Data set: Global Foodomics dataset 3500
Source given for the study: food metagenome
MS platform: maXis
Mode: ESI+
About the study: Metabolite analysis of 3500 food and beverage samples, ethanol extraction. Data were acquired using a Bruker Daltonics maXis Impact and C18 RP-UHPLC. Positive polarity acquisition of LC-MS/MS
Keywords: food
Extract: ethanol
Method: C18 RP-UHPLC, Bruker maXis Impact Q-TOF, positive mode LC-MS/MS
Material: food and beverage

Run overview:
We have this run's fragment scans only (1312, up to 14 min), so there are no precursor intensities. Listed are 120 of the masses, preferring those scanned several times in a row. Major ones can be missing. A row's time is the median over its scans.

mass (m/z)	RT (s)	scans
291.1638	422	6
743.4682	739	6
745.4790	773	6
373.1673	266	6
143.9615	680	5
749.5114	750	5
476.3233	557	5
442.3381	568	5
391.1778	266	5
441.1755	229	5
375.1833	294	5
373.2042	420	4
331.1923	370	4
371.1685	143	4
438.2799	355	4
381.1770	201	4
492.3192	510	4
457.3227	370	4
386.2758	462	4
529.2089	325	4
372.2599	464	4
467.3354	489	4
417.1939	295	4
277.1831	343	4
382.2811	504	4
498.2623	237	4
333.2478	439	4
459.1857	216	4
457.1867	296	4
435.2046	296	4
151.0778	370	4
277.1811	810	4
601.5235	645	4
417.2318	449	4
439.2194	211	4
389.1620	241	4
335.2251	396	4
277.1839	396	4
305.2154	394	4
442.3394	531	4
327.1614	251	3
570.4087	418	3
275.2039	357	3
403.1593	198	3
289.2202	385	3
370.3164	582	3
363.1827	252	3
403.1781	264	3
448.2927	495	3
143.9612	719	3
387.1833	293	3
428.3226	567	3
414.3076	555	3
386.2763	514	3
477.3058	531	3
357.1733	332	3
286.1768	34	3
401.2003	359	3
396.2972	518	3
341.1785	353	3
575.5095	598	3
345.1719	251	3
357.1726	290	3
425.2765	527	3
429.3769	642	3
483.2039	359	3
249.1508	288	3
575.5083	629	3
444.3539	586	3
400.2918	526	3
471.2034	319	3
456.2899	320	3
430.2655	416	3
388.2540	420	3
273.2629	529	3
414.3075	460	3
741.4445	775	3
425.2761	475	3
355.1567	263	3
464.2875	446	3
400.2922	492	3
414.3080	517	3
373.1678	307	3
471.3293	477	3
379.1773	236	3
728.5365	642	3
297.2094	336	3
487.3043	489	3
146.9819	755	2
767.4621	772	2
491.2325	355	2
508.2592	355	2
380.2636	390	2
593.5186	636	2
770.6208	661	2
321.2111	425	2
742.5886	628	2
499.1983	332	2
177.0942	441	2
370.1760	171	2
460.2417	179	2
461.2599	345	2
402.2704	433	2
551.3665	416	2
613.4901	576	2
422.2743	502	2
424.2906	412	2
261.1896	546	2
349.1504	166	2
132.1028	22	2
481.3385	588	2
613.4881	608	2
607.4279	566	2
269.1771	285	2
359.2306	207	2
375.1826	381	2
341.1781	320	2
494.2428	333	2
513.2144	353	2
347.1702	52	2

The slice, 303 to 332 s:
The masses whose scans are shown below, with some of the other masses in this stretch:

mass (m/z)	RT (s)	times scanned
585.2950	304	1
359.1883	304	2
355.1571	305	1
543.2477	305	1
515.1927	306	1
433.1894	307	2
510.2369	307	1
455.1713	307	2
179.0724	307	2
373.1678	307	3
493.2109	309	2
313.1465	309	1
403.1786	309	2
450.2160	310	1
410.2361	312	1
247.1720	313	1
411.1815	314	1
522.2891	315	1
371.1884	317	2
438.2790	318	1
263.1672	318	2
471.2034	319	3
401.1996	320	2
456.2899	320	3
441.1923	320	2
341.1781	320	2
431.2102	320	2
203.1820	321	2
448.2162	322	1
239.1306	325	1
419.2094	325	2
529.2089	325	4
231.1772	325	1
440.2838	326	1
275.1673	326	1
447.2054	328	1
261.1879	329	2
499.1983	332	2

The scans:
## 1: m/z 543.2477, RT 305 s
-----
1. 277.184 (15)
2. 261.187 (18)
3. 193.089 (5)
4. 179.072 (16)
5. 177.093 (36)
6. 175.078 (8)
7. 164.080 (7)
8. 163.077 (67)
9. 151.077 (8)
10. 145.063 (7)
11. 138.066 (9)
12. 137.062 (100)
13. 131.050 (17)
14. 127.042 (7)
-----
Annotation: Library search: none. Formula: undetermined. Low-mass fragments fit 151.077 C9H11O2+.

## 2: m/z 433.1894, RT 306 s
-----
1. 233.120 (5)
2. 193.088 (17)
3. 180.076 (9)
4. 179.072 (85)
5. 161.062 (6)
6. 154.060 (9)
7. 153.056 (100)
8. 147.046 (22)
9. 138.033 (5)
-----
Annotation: Fragments: 193.088 C11H13O3+, 179.072 C10H11O3+, 153.056 C8H9O3+, 147.046 C9H7O2+. C23H29O8+; most likely C23H28O8 as [M+H]+. No structure assigned.

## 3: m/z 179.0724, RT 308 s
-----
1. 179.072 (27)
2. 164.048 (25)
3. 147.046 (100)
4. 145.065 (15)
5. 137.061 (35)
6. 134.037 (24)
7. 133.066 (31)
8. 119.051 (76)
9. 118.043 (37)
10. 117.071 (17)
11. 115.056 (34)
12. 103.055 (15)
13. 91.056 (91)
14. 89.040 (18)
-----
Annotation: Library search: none. Formula: undetermined. Mass differences fit C2H4O2 to 119.051. Low-mass fragments fit 117.071 C9H9+, 115.056 C9H7+, 103.055 C8H7+.

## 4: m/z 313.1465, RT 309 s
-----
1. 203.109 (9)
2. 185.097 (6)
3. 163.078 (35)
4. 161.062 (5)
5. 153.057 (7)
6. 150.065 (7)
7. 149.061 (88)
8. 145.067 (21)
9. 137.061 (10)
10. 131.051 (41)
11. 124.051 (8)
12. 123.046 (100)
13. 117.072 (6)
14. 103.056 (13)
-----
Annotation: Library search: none. Formula: undetermined. Low-mass fragments fit 123.046 C7H7O2+, 117.072 C9H9+.

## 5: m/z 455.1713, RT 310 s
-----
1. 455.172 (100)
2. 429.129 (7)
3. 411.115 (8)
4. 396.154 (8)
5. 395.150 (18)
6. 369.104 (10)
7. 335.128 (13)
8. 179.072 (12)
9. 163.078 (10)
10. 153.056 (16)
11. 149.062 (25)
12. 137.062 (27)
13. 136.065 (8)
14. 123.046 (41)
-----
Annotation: Elutes with scan 2, and the two masses fit one molecule, C23H28O8, as [M+H]+ there and [M+Na]+ here. Without that clue: Tentative composition C25H27O8+.

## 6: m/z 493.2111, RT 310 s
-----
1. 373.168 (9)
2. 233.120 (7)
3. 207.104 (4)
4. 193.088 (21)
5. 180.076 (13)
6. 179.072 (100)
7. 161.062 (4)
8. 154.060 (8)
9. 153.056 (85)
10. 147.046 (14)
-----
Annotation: Assigned ions: 373.168 C21H25O6+, 233.120 C14H17O3+, 193.088 C11H13O3+, 179.072 C10H11O3+, 153.056 C8H9O3+, 147.046 C9H7O2+. C25H33O10+; most likely C25H32O10 as [M+H]+. No structure assigned.
Ranked candidates for C25H32O10 [M+H]+:
- COc1cc(CCC(CC(CCc2cc(O)c(O)c(OC)c2)OC(C)=O)OC(C)=O)cc(O)c1O (in silico), p=11%
- COc1cc(CCC(CC(CCc2ccc(O)c(OC)c2O)OC(C)=O)OC(C)=O)cc(O)c1O, p=5%
- other, p=84%

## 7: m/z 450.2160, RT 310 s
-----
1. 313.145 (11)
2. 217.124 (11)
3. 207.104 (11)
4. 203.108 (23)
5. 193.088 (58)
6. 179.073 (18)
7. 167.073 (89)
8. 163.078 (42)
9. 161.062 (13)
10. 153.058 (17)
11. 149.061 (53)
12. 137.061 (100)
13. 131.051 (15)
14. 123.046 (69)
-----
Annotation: Comes out with scan 2, and the two masses fit one molecule, C23H28O8, as [M+H]+ there and [M+NH4]+ here. That would make the ion C23H32NO8+.

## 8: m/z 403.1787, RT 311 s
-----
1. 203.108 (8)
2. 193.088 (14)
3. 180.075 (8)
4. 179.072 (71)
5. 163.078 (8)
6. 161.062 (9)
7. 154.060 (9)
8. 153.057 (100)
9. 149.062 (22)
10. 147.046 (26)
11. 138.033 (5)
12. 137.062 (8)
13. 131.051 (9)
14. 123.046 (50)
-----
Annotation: Fragment formulas: 179.072 C10H11O3+, 153.057 C8H9O3+, 147.046 C9H7O2+, 123.046 C7H7O2+. C22H27O7+; most likely C22H26O7 as [M+H]+. No structure assigned. Likely class: Diarylheptanoids.
Ranked candidates for C22H28O8 [M+H-H2O]+:
- COc1cc(CCC(CC(O)CCc2ccc(O)c(O)c2)OC(C)=O)cc(O)c1O, p=13%
- COc1cc(CCC(O)CC(CCc2ccc(O)c(O)c2)OC(C)=O)cc(O)c1O, p=8%
- other, p=79%

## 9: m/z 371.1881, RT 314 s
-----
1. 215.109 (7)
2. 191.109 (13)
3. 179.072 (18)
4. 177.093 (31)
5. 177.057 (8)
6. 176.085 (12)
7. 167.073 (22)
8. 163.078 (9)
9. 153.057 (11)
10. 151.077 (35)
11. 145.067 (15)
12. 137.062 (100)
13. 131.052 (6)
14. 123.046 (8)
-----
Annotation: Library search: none. Formula: undetermined. Low-mass fragments fit 151.077 C9H11O2+, 123.046 C7H7O2+.

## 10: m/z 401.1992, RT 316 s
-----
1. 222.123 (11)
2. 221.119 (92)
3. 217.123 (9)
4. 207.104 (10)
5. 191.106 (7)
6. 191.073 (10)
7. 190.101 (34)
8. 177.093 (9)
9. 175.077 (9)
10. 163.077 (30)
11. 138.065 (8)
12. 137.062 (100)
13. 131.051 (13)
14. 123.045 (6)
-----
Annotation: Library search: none. Formula: undetermined. Low-mass fragments fit 123.045 C7H7O2+.

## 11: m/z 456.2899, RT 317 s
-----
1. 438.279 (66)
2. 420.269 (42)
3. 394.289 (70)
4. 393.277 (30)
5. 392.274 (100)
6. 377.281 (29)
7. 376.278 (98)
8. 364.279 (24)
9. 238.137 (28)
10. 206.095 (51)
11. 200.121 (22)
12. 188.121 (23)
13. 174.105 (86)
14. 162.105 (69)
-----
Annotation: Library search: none. Tentative formulas, best first: C23H42N3O4S+, score 0.13.

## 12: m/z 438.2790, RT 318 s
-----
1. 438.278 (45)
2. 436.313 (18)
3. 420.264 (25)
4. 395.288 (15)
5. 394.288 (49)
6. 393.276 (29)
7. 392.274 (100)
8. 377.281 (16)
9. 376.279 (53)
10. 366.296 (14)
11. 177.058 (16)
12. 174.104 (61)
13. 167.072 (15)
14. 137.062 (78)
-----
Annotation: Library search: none. Tentative formulas, best first: C23H40N3O3S+, score 0.41; C24H41NO4P+, score 0.10. Low-mass fragments fit 167.072 C9H11O3+.

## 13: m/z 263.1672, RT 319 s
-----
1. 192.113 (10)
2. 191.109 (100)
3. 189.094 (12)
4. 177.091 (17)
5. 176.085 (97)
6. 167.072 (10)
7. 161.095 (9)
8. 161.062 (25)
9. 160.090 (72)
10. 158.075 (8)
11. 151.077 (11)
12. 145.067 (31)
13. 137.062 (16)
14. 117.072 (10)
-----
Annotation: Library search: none. Formula: undetermined. Low-mass fragments fit 167.072 C9H11O3+, 151.077 C9H11O2+.

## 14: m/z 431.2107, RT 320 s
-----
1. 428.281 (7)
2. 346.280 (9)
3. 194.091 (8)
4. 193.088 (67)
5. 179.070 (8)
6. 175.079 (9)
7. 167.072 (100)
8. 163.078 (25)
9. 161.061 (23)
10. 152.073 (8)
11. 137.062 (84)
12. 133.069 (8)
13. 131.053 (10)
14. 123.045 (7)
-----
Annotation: Tentative composition C22H31N4O3S+. This scan alone may not settle the call.

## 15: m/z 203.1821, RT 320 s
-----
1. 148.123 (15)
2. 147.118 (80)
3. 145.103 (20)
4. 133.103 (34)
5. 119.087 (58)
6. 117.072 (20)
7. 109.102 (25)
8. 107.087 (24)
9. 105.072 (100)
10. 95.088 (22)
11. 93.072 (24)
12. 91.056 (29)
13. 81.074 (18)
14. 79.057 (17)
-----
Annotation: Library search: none. Formula: undetermined. Low-mass fragments fit 147.118 C11H15+, 145.103 C11H13+, 133.103 C10H13+, 109.102 C8H13+, 107.087 C8H11+.

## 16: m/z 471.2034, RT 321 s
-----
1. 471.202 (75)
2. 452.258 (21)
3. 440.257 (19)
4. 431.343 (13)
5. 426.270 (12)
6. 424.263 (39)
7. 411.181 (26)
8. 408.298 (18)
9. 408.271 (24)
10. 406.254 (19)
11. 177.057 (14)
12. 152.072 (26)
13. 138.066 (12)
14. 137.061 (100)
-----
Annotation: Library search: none. Formula: undetermined. Low-mass fragments fit 152.072 C8H10NO2+.

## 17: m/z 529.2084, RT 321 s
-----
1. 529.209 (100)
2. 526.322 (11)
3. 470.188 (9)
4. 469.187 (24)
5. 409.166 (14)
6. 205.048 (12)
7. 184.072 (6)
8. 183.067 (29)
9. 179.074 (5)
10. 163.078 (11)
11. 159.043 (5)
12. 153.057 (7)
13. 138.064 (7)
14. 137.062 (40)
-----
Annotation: Composition C26H34NaO10+; not identified further. This scan alone may not settle the call.

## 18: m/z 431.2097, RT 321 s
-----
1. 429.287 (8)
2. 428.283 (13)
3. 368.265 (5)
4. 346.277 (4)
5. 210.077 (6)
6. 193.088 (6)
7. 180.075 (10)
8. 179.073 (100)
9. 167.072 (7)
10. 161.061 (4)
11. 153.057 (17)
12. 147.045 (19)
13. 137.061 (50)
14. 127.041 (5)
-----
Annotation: Tentative composition C22H31N4O3S+. This scan alone may not settle the call.

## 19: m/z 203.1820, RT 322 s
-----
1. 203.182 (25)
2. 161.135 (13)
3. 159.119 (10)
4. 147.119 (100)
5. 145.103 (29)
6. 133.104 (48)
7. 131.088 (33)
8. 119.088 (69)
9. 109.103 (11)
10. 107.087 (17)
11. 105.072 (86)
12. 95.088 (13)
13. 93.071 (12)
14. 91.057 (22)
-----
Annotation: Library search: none. Formula: undetermined. Low-mass fragments fit 159.119 C12H15+, 147.119 C11H15+, 145.103 C11H13+, 107.087 C8H11+, 93.071 C7H9+.

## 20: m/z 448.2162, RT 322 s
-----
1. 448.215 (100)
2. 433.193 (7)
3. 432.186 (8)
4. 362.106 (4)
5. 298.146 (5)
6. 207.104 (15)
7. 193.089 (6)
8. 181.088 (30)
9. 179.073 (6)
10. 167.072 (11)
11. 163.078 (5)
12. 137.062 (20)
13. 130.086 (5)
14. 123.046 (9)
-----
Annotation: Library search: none. Formula: undetermined. Low-mass fragments fit 123.046 C7H7O2+.

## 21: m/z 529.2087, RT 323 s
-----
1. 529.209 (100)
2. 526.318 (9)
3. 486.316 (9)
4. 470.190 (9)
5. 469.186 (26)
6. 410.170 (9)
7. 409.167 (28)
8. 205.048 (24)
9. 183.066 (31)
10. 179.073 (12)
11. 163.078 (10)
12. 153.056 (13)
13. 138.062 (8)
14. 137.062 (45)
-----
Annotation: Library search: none. Formula: undetermined. Low-mass fragments fit 153.056 C8H9O3+.

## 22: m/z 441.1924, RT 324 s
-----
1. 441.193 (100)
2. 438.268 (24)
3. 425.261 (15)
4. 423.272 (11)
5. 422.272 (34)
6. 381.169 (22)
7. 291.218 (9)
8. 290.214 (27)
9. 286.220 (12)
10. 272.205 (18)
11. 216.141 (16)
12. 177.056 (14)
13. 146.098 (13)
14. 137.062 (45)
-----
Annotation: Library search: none. Formula: undetermined. Low-mass fragments fit 146.098 C10H12N+.

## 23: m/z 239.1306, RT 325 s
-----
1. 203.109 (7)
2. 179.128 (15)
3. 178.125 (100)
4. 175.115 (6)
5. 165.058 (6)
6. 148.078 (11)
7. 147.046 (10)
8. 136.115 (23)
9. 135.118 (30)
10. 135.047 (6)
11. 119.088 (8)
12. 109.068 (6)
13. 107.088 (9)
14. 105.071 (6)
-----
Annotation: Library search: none. Formula: undetermined. Low-mass fragments fit 135.118 C10H15+, 105.071 C8H9+.

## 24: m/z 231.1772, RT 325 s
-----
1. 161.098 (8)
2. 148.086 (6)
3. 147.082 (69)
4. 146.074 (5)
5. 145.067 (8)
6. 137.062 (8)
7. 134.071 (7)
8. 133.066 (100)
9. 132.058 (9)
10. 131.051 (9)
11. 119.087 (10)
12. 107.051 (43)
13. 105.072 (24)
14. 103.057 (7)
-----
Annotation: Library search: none. Formula: undetermined. Low-mass fragments fit 119.087 C9H11+.

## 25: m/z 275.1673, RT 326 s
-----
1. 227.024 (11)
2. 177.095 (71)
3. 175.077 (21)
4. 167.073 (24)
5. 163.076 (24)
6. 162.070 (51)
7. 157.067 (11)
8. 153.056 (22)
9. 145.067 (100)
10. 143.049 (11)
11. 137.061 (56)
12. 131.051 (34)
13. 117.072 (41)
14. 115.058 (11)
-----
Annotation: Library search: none. Formula: undetermined. Low-mass fragments fit 153.056 C8H9O3+.

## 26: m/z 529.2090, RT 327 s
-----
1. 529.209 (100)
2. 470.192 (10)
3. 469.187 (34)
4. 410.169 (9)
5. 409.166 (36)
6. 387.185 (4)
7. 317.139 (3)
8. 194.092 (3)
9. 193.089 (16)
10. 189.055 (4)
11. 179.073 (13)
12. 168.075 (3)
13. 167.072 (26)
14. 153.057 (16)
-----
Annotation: Assigned product ions: 193.089 C11H13O3+, 167.072 C9H11O3+. Tentatively COc1cc(CCC(CC(CCc2cc(OC)c(O)c(OC)c2)OC(C)=O)OC(C)=O)cc(O)c1O or a related isomer (C26H34O10, [M+Na]+).
Ranked candidates for C26H34O10 [M+Na]+:
- COc1cc(CCC(CC(CCc2cc(OC)c(O)c(OC)c2)OC(C)=O)OC(C)=O)cc(O)c1O, p=40%
- other, p=60%

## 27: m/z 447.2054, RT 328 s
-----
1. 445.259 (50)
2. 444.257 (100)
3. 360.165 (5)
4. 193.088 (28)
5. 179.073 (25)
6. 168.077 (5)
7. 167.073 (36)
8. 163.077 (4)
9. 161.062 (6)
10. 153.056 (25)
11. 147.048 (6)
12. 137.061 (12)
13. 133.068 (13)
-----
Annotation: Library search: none. Formula: undetermined. Low-mass fragments fit 153.056 C8H9O3+.

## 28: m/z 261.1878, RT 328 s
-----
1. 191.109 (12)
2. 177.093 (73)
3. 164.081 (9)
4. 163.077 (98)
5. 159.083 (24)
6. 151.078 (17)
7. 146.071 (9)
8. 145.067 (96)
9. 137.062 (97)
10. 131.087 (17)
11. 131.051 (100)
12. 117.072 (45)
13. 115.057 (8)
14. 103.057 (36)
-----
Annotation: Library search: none. Formula: undetermined. Low-mass fragments fit 131.087 C10H11+.

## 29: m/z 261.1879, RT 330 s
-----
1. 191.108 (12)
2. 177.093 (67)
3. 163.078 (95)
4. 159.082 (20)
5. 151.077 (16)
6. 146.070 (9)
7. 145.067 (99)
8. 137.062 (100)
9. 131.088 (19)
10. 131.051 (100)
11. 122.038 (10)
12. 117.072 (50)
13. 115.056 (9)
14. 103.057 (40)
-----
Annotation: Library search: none. Formula: undetermined. Low-mass fragments fit 151.077 C9H11O2+.

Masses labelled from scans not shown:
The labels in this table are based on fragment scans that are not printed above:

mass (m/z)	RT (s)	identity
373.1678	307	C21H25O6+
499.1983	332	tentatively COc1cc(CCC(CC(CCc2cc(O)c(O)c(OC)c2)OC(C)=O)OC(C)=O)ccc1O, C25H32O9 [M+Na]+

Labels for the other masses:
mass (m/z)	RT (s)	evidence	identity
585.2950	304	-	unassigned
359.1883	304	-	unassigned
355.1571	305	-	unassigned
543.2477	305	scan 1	unassigned
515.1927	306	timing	probably [M+Na]+ of the molecule that gives 493.2109 (C25H32O10)
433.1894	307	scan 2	probably C23H28O8 [M+H]+
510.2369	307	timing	probably [M+NH4]+ of the molecule that gives 493.2109 (C25H32O10)
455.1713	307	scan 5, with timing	tentatively C25H27O8+, though it may just be [M+Na]+ of the molecule that gives 433.1894 (C23H28O8)
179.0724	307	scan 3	unassigned
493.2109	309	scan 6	probably C25H32O10 [M+H]+
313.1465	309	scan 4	unassigned
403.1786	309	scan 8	probably C22H26O7 [M+H]+
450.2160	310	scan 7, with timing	probably [M+NH4]+ of the molecule that gives 433.1894 (C23H28O8)
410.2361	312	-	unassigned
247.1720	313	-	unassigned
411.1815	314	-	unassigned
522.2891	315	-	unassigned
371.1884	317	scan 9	unassigned
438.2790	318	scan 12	unassigned
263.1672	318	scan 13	unassigned
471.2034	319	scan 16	unassigned
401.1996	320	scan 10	unassigned
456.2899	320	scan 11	unassigned
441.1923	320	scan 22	unassigned
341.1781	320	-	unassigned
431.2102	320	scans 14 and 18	tentatively C22H31N4O3S+
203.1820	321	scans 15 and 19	unassigned
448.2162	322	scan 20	unassigned
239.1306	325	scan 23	unassigned
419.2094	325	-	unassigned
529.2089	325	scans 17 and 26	tentatively COc1cc(CCC(CC(CCc2cc(OC)c(O)c(OC)c2)OC(C)=O)OC(C)=O)cc(O)c1O or an isomer, C26H34O10 [M+Na]+
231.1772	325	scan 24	unassigned
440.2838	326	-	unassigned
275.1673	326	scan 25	unassigned
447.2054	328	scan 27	unassigned
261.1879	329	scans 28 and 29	unassigned

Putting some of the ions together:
- At 307 s, 2 masses probably come from one molecule, C23H28O8: 433.1894 [M+H]+ and 450.2160 [M+NH4]+.
- At 309 s, 3 masses probably come from one molecule, C25H32O10: 493.2109 [M+H]+, 515.1927 [M+Na]+ and 510.2369 [M+NH4]+.